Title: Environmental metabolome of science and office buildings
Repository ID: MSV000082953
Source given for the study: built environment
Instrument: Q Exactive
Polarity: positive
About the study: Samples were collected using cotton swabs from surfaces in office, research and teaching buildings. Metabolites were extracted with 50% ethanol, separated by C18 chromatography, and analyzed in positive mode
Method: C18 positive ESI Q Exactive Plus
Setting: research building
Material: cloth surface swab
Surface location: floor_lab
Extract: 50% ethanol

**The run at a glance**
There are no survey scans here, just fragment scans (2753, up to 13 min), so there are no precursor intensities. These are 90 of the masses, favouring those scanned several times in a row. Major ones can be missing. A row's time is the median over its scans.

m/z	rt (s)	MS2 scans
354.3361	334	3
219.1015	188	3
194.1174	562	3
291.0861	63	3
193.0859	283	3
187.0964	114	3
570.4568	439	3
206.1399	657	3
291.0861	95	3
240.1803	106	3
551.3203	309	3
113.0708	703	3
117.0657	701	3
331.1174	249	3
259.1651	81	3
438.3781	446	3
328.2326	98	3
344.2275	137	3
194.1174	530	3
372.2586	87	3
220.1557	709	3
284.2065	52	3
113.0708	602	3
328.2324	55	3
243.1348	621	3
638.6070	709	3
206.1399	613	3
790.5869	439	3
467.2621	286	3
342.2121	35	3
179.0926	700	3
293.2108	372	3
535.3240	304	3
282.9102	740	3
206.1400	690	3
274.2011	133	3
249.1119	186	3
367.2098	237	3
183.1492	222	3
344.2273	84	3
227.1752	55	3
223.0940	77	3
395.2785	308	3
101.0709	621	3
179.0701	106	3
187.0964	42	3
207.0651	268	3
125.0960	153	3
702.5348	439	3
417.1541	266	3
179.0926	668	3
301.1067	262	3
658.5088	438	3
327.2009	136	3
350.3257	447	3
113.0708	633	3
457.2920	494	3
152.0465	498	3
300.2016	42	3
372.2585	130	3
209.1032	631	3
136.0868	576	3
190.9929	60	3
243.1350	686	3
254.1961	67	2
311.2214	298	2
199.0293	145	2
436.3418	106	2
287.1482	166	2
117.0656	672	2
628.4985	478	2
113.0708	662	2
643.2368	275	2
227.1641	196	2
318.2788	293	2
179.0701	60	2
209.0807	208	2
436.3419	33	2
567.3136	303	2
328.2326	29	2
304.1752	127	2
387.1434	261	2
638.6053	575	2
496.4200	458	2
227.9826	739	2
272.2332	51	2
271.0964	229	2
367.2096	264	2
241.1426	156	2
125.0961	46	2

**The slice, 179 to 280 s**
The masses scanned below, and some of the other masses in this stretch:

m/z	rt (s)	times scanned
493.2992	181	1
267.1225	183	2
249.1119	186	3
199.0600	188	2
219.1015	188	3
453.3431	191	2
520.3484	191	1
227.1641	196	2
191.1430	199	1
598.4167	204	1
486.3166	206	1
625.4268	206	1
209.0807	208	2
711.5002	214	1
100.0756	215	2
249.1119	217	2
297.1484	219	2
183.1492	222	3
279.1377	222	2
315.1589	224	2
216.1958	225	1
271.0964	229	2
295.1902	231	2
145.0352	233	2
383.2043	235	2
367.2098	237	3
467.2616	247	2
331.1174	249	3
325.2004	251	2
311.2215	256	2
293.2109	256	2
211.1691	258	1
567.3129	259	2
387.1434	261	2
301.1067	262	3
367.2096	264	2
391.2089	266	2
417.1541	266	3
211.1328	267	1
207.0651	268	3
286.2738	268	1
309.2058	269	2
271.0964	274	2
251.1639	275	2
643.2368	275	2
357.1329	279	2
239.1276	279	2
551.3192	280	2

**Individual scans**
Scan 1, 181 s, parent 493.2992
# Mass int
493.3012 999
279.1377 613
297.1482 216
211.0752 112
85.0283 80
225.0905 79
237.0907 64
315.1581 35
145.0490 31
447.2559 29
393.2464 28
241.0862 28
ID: The ion is C23H42N4NaO6+. This ion alone may not settle the call.

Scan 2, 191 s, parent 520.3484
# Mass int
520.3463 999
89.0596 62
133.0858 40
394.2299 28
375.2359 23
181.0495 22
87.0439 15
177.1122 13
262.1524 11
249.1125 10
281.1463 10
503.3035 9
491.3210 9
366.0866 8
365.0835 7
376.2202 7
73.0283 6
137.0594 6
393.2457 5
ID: Low-mass fragments fit 133.0858 C6H13O3+, 89.0596 C4H9O2+, 87.0439 C4H7O2+, 73.0283 C3H5O2+. No confident formula. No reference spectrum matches.

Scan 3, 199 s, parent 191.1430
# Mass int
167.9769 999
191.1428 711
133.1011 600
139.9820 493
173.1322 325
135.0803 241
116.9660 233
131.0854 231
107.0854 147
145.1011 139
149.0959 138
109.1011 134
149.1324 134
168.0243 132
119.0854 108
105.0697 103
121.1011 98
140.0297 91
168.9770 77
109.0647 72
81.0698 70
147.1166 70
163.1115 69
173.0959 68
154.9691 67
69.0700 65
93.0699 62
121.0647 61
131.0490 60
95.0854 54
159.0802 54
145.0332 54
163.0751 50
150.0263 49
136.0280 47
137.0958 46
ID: The ion is C13H19O+. Confidence 1.00.
Annotated peaks: 191.1428 = precursor; 173.1322 = C13H17+ loss of H2O; 163.1115 = C11H15O+ loss of C2H4; 149.1324 = C11H17+ loss of C2H2O; 149.0959 = C10H13O+ loss of C3H6; 147.1166 = C11H15+ loss of C2H4O; 145.1011 = C11H13+ loss of C2H6O; 137.0958 = C9H13O+ loss of C4H6; 135.0803 = C9H11O+ loss of C4H8; 133.1011 = C10H13+ loss of C3H6O; 131.0854 = C10H11+ loss of C3H8O; 121.1011 = C9H13+ loss of C4H6O; 121.0647 = C8H9O+ loss of C5H10; 119.0854 = C9H11+ loss of C4H8O; 109.1011 = C8H13+ loss of C5H6O; 109.0647 = C7H9O+ loss of C6H10; 107.0854 = C8H11+ loss of C5H8O; 105.0697 = C8H9+ loss of C5H10O; 95.0854 = C7H11+ loss of C6H8O; 93.0699 = C7H9+ loss of C6H10O; 81.0698 = C6H9+ loss of C7H10O; 69.0700 = C5H9+ loss of C8H10O

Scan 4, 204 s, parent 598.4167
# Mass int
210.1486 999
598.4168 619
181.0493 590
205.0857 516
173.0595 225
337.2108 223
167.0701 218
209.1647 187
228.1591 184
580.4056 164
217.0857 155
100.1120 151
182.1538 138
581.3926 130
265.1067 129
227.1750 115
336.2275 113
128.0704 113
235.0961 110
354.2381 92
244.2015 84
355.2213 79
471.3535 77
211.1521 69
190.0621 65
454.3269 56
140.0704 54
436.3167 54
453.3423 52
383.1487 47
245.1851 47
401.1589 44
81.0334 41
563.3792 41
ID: Likely formula C30H55N5O7 ([M+H]+, ion C30H56N5O7+). A better scan would help confirm this. Confidence 0.83.
Annotated peaks: 598.4168 = precursor; 580.4056 = C30H54N5O6+ loss of H2O; 563.3792 = C30H51N4O6+ loss of H2O + NH3; 471.3535 = C24H47N4O5+ loss of C6H9NO2; 454.3269 = C24H44N3O5+ loss of C6H12N2O2; 453.3423 = C24H45N4O4+ loss of C6H11NO3; 436.3167 = C24H42N3O4+ loss of C6H14N2O3; 354.2381 = C18H32N3O4+; 336.2275 = C18H30N3O3+; 265.1067 = C14H17O5+; 245.1851 = C12H25N2O3+; 244.2015 = C12H26N3O2+; 235.0961 = C13H15O4+; 228.1591 = C12H22NO3+; 227.1750 = C12H23N2O2+; 217.0857 = C13H13O3+; 210.1486 = C12H20NO2+; 209.1647 = C12H21N2O+; 205.0857 = C12H13O3+; 182.1538 = C11H20NO+; 181.0493 = C9H9O4+; 173.0595 = C11H9O2+; 167.0701 = C9H11O3+; 140.0704 = C7H10NO2+; 128.0704 = C6H10NO2+; 100.1120 = C6H14N+; 81.0334 = C5H5O+

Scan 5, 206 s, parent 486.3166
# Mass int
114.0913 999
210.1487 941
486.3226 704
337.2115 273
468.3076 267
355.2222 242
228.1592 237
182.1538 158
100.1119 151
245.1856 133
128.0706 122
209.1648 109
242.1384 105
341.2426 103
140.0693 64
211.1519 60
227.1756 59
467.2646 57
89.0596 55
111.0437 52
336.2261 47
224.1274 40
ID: Tentative formulas, best first: C24H44N3O7+ 0.57. Top candidate: [M+H]+ of C24H43N3O7. If C24H44N3O7+: assigned ions: 468.3076 C24H42N3O6+, 355.2222 C18H31N2O5+, 341.2426 C18H33N2O4+, 337.2115 C18H29N2O4+, 245.1856 C12H25N2O3+, 242.1384 C12H20NO4+, 228.1592 C12H22NO3+, 227.1756 C12H23N2O2+, 224.1274 C12H18NO3+, 210.1487 C12H20NO2+, 209.1648 C12H21N2O+, 182.1538 C11H20NO+, 128.0706 C6H10NO2+, 114.0913 C6H12NO+, 111.0437 C6H7O2+, 100.1119 C6H14N+. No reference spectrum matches.

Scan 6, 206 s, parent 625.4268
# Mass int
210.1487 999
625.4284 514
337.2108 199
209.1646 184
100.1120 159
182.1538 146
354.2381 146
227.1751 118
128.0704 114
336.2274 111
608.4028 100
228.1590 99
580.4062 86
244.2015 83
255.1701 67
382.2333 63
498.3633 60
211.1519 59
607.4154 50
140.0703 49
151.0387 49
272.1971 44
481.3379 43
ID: Likely formula C31H56N6O7 ([M+H]+, ion C31H57N6O7+). Confidence 0.82.
Annotated peaks: 625.4284 = precursor; 608.4028 = C31H54N5O7+ loss of NH3; 607.4154 = C31H55N6O6+ loss of H2O; 580.4062 = C30H54N5O6+ loss of CH3NO; 498.3633 = C25H48N5O5+ loss of C6H9NO2; 481.3379 = C25H45N4O5+ loss of C6H12N2O2; 382.2333 = C19H32N3O5+; 354.2381 = C18H32N3O4+; 336.2274 = C18H30N3O3+; 272.1971 = C13H26N3O3+; 255.1701 = C13H23N2O3+; 244.2015 = C12H26N3O2+; 228.1590 = C12H22NO3+; 227.1751 = C12H23N2O2+; 210.1487 = C12H20NO2+; 209.1646 = C12H21N2O+; 182.1538 = C11H20NO+; 151.0387 = C8H7O3+; 140.0703 = C7H10NO2+; 128.0704 = C6H10NO2+; 100.1120 = C6H14N+

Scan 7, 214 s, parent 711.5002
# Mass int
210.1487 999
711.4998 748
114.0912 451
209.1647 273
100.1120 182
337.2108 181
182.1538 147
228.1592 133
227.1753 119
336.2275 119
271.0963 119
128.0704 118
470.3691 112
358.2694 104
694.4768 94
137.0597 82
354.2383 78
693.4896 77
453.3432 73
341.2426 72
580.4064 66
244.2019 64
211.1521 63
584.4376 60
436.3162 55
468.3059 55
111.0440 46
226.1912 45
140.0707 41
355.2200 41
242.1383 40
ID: Likely formula C36H66N6O8 ([M+H]+, ion C36H67N6O8+). Confidence 0.72.
Annotated peaks: 711.4998 = precursor; 694.4768 = C36H64N5O8+ loss of NH3; 693.4896 = C36H65N6O7+ loss of H2O; 584.4376 = C30H58N5O6+ loss of C6H9NO2; 580.4064 = C30H54N5O6+ loss of C6H13NO2; 470.3691 = C24H48N5O4+; 468.3059 = C24H42N3O6+; 436.3162 = C24H42N3O4+; 358.2694 = C18H36N3O4+; 354.2383 = C18H32N3O4+; 341.2426 = C18H33N2O4+; 336.2275 = C18H30N3O3+; 271.0963 = C16H15O4+; 244.2019 = C12H26N3O2+; 242.1383 = C12H20NO4+; 228.1592 = C12H22NO3+; 227.1753 = C12H23N2O2+; 226.1912 = C12H24N3O+; 210.1487 = C12H20NO2+; 209.1647 = C12H21N2O+; 182.1538 = C11H20NO+; 140.0707 = C7H10NO2+; 137.0597 = C8H9O2+; 128.0704 = C6H10NO2+; 114.0912 = C6H12NO+; 111.0440 = C6H7O2+; 100.1120 = C6H14N+

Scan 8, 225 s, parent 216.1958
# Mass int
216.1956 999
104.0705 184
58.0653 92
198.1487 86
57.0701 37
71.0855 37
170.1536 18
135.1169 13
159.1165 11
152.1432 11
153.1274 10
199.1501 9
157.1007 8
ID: Likely formula C12H25NO2 ([M+H]+, ion C12H26NO2+). Confidence 0.75. Class: Carboxylic acids and derivatives.
Annotated peaks: 216.1956 = precursor; 170.1536 = C10H20NO+ loss of C2H6O; 153.1274 = C10H17O+; 152.1432 = C10H18N+; 135.1169 = C10H15+; 104.0705 = C4H10NO2+ loss of C8H16; 71.0855 = C5H11+ loss of C7H15NO2; 58.0653 = C3H8N+ loss of C9H18O2; 57.0701 = C4H9+ loss of C8H17NO2

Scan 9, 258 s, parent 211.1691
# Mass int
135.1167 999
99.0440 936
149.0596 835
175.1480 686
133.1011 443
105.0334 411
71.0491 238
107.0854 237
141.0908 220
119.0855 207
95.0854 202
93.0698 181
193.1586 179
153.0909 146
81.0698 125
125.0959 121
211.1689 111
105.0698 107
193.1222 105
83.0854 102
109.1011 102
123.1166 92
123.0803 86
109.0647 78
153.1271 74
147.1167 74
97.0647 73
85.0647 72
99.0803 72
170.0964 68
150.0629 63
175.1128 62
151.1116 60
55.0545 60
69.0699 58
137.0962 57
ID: Likely formula C13H22O2 ([M+H]+, ion C13H23O2+). Confidence 0.99.
Annotated peaks: 211.1689 = precursor; 193.1586 = C13H21O+ loss of H2O; 175.1480 = C13H19+ loss of 2 H2O; 153.1271 = C10H17O+ loss of C3H6O; 153.0909 = C9H13O2+ loss of C4H10; 151.1116 = C10H15O+ loss of C3H8O; 147.1167 = C11H15+; 141.0908 = C8H13O2+ loss of C5H10; 137.0962 = C9H13O+ loss of C4H10O; 135.1167 = C10H15+ loss of C3H8O2; 133.1011 = C10H13+; 125.0959 = C8H13O+ loss of C5H10O; 123.1166 = C9H15+ loss of C4H8O2; 123.0803 = C8H11O+ loss of C5H12O; 109.1011 = C8H13+ loss of C5H10O2; 109.0647 = C7H9O+ loss of C6H14O; 107.0854 = C8H11+ loss of C5H12O2; 105.0698 = C8H9+; 99.0803 = C6H11O+ loss of C7H12O; 99.0440 = C5H7O2+ loss of C8H16; 97.0647 = C6H9O+ loss of C7H14O; 95.0854 = C7H11+ loss of C6H12O2; 93.0698 = C7H9+ loss of C6H14O2; 85.0647 = C5H9O+ loss of C8H14O; 83.0854 = C6H11+ loss of C7H12O2; 81.0698 = C6H9+ loss of C7H14O2; 71.0491 = C4H7O+ loss of C9H16O; 69.0699 = C5H9+ loss of C8H14O2; 55.0545 = C4H7+ loss of C9H16O2

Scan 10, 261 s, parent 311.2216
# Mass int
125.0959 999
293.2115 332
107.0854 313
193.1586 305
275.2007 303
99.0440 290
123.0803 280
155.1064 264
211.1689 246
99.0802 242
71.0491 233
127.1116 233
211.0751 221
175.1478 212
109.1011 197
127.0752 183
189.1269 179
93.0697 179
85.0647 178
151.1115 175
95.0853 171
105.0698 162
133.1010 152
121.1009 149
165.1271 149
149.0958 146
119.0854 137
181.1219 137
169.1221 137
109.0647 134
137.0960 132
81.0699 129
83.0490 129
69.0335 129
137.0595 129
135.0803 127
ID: The ion is C18H31O4+. Confidence 1.00.
Annotated peaks: 293.2115 = C18H29O3+ loss of H2O; 275.2007 = C18H27O2+ loss of 2 H2O; 211.1689 = C13H23O2+ loss of C5H8O2; 193.1586 = C13H21O+ loss of C5H10O3; 181.1219 = C11H17O2+ loss of C7H14O2; 175.1478 = C13H19+ loss of C5H12O4; 169.1221 = C10H17O2+ loss of C8H14O2; 165.1271 = C11H17O+ loss of C7H14O3; 155.1064 = C9H15O2+ loss of C9H16O2; 151.1115 = C10H15O+ loss of C8H16O3; 149.0958 = C10H13O+ loss of C8H18O3; 137.0960 = C9H13O+ loss of C9H18O3; 137.0595 = C8H9O2+ loss of C10H22O2; 135.0803 = C9H11O+ loss of C9H20O3; 133.1010 = C10H13+ loss of C8H18O4; 127.1116 = C8H15O+ loss of C10H16O3; 127.0752 = C7H11O2+ loss of C11H20O2; 125.0959 = C8H13O+ loss of C10H18O3; 123.0803 = C8H11O+ loss of C10H20O3; 121.1009 = C9H13+ loss of C9H18O4; 119.0854 = C9H11+ loss of C9H20O4; 109.1011 = C8H13+; 109.0647 = C7H9O+; 107.0854 = C8H11+; 105.0698 = C8H9+; 99.0802 = C6H11O+; 99.0440 = C5H7O2+; 95.0853 = C7H11+; 93.0697 = C7H9+; 85.0647 = C5H9O+; 83.0490 = C5H7O+; 81.0699 = C6H9+; 71.0491 = C4H7O+; 69.0335 = C4H5O+

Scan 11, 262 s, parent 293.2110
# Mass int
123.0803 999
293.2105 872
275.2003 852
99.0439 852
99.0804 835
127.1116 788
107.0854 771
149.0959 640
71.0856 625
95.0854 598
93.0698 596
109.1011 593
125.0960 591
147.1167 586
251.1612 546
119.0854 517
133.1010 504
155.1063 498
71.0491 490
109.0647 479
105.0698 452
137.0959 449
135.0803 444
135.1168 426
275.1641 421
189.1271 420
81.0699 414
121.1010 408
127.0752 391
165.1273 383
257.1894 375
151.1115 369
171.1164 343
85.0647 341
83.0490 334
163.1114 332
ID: The ion is C18H29O3+. Confidence 1.00.
Annotated peaks: 293.2105 = precursor; 275.2003 = C18H27O2+ loss of H2O; 257.1894 = C18H25O+ loss of 2 H2O; 189.1271 = C13H17O+ loss of C5H12O2; 165.1273 = C11H17O+ loss of C7H12O2; 163.1114 = C11H15O+ loss of C7H14O2; 155.1063 = C9H15O2+ loss of C9H14O; 151.1115 = C10H15O+ loss of C8H14O2; 149.0959 = C10H13O+ loss of C8H16O2; 147.1167 = C11H15+ loss of C7H14O3; 137.0959 = C9H13O+ loss of C9H16O2; 135.1168 = C10H15+ loss of C8H14O3; 135.0803 = C9H11O+ loss of C9H18O2; 133.1010 = C10H13+ loss of C8H16O3; 127.1116 = C8H15O+ loss of C10H14O2; 127.0752 = C7H11O2+ loss of C11H18O; 125.0960 = C8H13O+ loss of C10H16O2; 123.0803 = C8H11O+ loss of C10H18O2; 121.1010 = C9H13+ loss of C9H16O3; 119.0854 = C9H11+ loss of C9H18O3; 109.1011 = C8H13+ loss of C10H16O3; 109.0647 = C7H9O+ loss of C11H20O2; 107.0854 = C8H11+ loss of C10H18O3; 105.0698 = C8H9+ loss of C10H20O3; 99.0804 = C6H11O+ loss of C12H18O2; 99.0439 = C5H7O2+ loss of C13H22O; 95.0854 = C7H11+ loss of C11H18O3; 93.0698 = C7H9+; 85.0647 = C5H9O+; 83.0490 = C5H7O+; 81.0699 = C6H9+; 71.0856 = C5H11+; 71.0491 = C4H7O+

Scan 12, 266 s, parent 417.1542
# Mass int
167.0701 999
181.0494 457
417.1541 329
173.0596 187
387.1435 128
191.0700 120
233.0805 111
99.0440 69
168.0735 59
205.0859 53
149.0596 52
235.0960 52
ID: The ion is C22H25O8+. Confidence 0.97.
Annotated peaks: 417.1541 = precursor; 387.1435 = C21H23O7+ loss of CH2O; 235.0960 = C13H15O4+ loss of C9H10O4; 233.0805 = C13H13O4+ loss of C9H12O4; 205.0859 = C12H13O3+; 191.0700 = C11H11O3+; 181.0494 = C9H9O4+; 173.0596 = C11H9O2+; 167.0701 = C9H11O3+; 149.0596 = C9H9O2+; 99.0440 = C5H7O2+

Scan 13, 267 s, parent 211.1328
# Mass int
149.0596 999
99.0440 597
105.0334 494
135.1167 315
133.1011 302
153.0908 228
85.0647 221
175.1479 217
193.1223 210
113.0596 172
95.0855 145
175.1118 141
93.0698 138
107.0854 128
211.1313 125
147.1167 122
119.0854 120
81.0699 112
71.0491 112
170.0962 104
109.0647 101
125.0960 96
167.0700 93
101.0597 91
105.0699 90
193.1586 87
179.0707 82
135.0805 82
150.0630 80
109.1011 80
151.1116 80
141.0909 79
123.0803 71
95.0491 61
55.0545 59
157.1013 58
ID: The ion is C12H19O3+. Confidence 1.00.
Annotated peaks: 211.1313 = precursor; 193.1223 = C12H17O2+ loss of H2O; 175.1118 = C12H15O+ loss of 2 H2O; 167.0700 = C9H11O3+ loss of C3H8; 157.1013 = C12H13+ loss of 3 H2O; 153.0908 = C9H13O2+ loss of C3H6O; 151.1116 = C10H15O+ loss of C2H4O2; 149.0596 = C9H9O2+; 147.1167 = C11H15+ loss of CH2O2 + H2O; 141.0909 = C8H13O2+ loss of C4H6O; 135.1167 = C10H15+ loss of C2H4O3; 135.0805 = C9H11O+ loss of C3H8O2; 133.1011 = C10H13+ loss of C2H6O3; 125.0960 = C8H13O+ loss of C4H6O2; 123.0803 = C8H11O+ loss of C4H8O2; 119.0854 = C9H11+ loss of C3H8O3; 113.0596 = C6H9O2+ loss of C6H10O; 109.1011 = C8H13+ loss of C4H6O3; 109.0647 = C7H9O+ loss of C5H10O2; 107.0854 = C8H11+ loss of C4H8O3; 105.0699 = C8H9+ loss of C4H10O3; 105.0334 = C7H5O+; 101.0597 = C5H9O2+ loss of C7H10O; 99.0440 = C5H7O2+ loss of C7H12O; 95.0855 = C7H11+ loss of C5H8O3; 95.0491 = C6H7O+ loss of C6H12O2; 93.0698 = C7H9+ loss of C5H10O3; 85.0647 = C5H9O+ loss of C7H10O2; 81.0699 = C6H9+ loss of C6H10O3; 71.0491 = C4H7O+ loss of C8H12O2; 55.0545 = C4H7+ loss of C8H12O3

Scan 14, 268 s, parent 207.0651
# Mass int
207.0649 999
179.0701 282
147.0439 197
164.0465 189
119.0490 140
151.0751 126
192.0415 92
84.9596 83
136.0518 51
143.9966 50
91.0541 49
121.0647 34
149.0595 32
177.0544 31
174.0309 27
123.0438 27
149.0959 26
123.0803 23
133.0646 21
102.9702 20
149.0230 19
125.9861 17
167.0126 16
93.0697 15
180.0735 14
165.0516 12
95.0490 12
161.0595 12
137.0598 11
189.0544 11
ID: Likely formula C11H10O4 ([M+H]+, ion C11H11O4+). Confidence 0.97.
Annotated peaks: 207.0649 = precursor; 192.0415 = C10H8O4+•; 189.0544 = C11H9O3+ loss of H2O; 179.0701 = C10H11O3+ loss of CO; 177.0544 = C10H9O3+ loss of CH2O; 164.0465 = C9H8O3+•; 161.0595 = C10H9O2+ loss of CH2O2; 151.0751 = C9H11O2+ loss of C2O2; 149.0595 = C9H9O2+ loss of C2H2O2; 149.0230 = C8H5O3+ loss of C3H6O; 147.0439 = C9H7O2+ loss of C2H4O2; 137.0598 = C8H9O2+ loss of C3H2O2; 136.0518 = C8H8O2+•; 133.0646 = C9H9O+ loss of C2H2O3; 123.0803 = C8H11O+ loss of C3O3; 123.0438 = C7H7O2+ loss of C4H4O2; 121.0647 = C8H9O+ loss of C3H2O3; 119.0490 = C8H7O+ loss of C3H4O3; 95.0490 = C6H7O+ loss of C5H4O3; 93.0697 = C7H9+ loss of C4H2O4; 91.0541 = C7H7+ loss of C4H4O4

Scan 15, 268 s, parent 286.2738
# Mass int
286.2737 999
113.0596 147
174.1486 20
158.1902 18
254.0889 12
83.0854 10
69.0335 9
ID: Likely formula C17H36NO2 ([M]+, ion C17H36NO2+). Confidence 0.71.
Annotated peaks: 286.2737 = precursor; 174.1486 = C9H20NO2+ loss of C8H16; 158.1902 = C10H24N+ loss of C7H12O2; 113.0596 = C6H9O2+; 83.0854 = C6H11+; 69.0335 = C4H5O+
Ranked candidates for C17H36NO2 [M]+: CCCCCCCC[N+](C)(C)CCCCCCC(=O)O (in silico): 0.14; not listed: 0.86

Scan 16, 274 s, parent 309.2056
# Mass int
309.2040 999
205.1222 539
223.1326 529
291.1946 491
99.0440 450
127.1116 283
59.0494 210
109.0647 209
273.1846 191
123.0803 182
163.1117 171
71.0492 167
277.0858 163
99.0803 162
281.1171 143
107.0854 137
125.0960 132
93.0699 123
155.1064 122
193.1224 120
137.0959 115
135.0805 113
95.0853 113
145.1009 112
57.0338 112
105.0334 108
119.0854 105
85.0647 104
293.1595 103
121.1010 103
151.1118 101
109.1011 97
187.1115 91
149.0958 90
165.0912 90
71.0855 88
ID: The ion is C18H29O4+. Confidence 0.99.
Annotated peaks: 309.2040 = precursor; 291.1946 = C18H27O3+ loss of H2O; 273.1846 = C18H25O2+ loss of 2 H2O; 223.1326 = C13H19O3+ loss of C5H10O; 205.1222 = C13H17O2+ loss of C5H12O2; 193.1224 = C12H17O2+ loss of C6H12O2; 165.0912 = C10H13O2+ loss of C8H16O2; 163.1117 = C11H15O+ loss of C7H14O3; 155.1064 = C9H15O2+ loss of C9H14O2; 151.1118 = C10H15O+ loss of C8H14O3; 149.0958 = C10H13O+ loss of C8H16O3; 145.1009 = C11H13+ loss of C7H16O4; 137.0959 = C9H13O+ loss of C9H16O3; 135.0805 = C9H11O+ loss of C9H18O3; 127.1116 = C8H15O+ loss of C10H14O3; 125.0960 = C8H13O+ loss of C10H16O3; 123.0803 = C8H11O+ loss of C10H18O3; 121.1010 = C9H13+ loss of C9H16O4; 119.0854 = C9H11+ loss of C9H18O4; 109.1011 = C8H13+; 109.0647 = C7H9O+; 107.0854 = C8H11+; 105.0334 = C7H5O+; 99.0803 = C6H11O+; 99.0440 = C5H7O2+; 95.0853 = C7H11+; 93.0699 = C7H9+; 85.0647 = C5H9O+; 71.0855 = C5H11+; 71.0492 = C4H7O+; 59.0494 = C3H7O+; 57.0338 = C3H5O+

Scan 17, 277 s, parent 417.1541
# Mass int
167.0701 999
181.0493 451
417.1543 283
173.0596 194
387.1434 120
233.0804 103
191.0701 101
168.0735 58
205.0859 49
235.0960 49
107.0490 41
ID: The ion is C22H25O8+. Confidence 1.00. Class: Furanoid lignans.
Annotated peaks: 417.1543 = precursor; 387.1434 = C21H23O7+ loss of CH2O; 235.0960 = C13H15O4+ loss of C9H10O4; 233.0804 = C13H13O4+ loss of C9H12O4; 205.0859 = C12H13O3+; 191.0701 = C11H11O3+; 181.0493 = C9H9O4+; 173.0596 = C11H9O2+; 167.0701 = C9H11O3+; 107.0490 = C7H7O+

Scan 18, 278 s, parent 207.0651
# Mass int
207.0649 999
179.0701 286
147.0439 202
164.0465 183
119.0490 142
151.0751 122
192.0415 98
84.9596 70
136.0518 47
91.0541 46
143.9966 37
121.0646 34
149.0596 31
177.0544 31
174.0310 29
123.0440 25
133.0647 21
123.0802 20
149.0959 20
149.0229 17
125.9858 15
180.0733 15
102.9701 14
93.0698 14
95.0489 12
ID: Likely formula C11H10O4 ([M+H]+, ion C11H11O4+). Confidence 0.97.
Annotated peaks: 207.0649 = precursor; 192.0415 = C10H8O4+•; 179.0701 = C10H11O3+ loss of CO; 177.0544 = C10H9O3+ loss of CH2O; 174.0310 = C10H6O3+•; 164.0465 = C9H8O3+•; 151.0751 = C9H11O2+ loss of C2O2; 149.0596 = C9H9O2+ loss of C2H2O2; 149.0229 = C8H5O3+ loss of C3H6O; 147.0439 = C9H7O2+ loss of C2H4O2; 136.0518 = C8H8O2+•; 133.0647 = C9H9O+ loss of C2H2O3; 123.0802 = C8H11O+ loss of C3O3; 123.0440 = C7H7O2+ loss of C4H4O2; 121.0646 = C8H9O+ loss of C3H2O3; 119.0490 = C8H7O+ loss of C3H4O3; 95.0489 = C6H7O+ loss of C5H4O3; 93.0698 = C7H9+ loss of C4H2O4; 91.0541 = C7H7+ loss of C4H4O4

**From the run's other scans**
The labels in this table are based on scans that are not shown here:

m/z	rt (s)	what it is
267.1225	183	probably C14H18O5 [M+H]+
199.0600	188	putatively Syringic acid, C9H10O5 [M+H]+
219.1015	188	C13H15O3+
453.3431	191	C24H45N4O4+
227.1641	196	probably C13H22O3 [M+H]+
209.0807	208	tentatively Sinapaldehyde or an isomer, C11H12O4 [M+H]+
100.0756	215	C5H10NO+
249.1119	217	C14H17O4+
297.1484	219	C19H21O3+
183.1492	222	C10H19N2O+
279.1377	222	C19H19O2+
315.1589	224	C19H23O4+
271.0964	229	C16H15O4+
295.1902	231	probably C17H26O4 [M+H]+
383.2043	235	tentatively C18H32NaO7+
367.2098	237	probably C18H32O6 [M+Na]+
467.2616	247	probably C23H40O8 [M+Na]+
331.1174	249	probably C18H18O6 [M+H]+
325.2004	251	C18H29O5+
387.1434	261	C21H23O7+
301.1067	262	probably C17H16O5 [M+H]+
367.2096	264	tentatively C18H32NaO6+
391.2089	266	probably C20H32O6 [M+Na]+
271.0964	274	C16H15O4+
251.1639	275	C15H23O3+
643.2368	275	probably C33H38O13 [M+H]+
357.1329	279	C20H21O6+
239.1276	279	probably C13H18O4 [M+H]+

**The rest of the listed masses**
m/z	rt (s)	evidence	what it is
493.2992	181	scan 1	probably C23H42N4NaO6+
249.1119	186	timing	probably [M+H-H2O]+ of the molecule that gives 267.1225 (C14H18O5)
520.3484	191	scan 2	not assigned
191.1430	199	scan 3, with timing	probably [M+H-2H2O]+ of the molecule that gives 227.1641 (C13H22O3)
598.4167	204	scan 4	probably C30H55N5O7 [M+H]+
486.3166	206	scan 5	not assigned
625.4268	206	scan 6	probably C31H56N6O7 [M+H]+
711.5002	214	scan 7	probably C36H66N6O8 [M+H]+
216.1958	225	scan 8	probably C12H25NO2 [M+H]+
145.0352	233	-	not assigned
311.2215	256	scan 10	C18H31O4+
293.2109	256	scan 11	C18H29O3+
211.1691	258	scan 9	probably C13H22O2 [M+H]+
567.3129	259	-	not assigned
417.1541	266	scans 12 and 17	C22H25O8+
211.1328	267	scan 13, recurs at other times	C12H19O3+ (perhaps background, or a peak's tail)
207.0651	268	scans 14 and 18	probably C11H10O4 [M+H]+
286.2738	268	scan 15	probably C17H36NO2 [M]+
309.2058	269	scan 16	C18H29O4+
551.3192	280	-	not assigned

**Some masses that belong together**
- At 183 s, 2 masses probably come from one molecule, C14H18O5: 267.1225 [M+H]+ and 249.1119 [M+H-H2O]+.
- At 196 s, 2 masses probably come from one molecule, C13H22O3: 227.1641 [M+H]+ and 191.1430 [M+H-2H2O]+.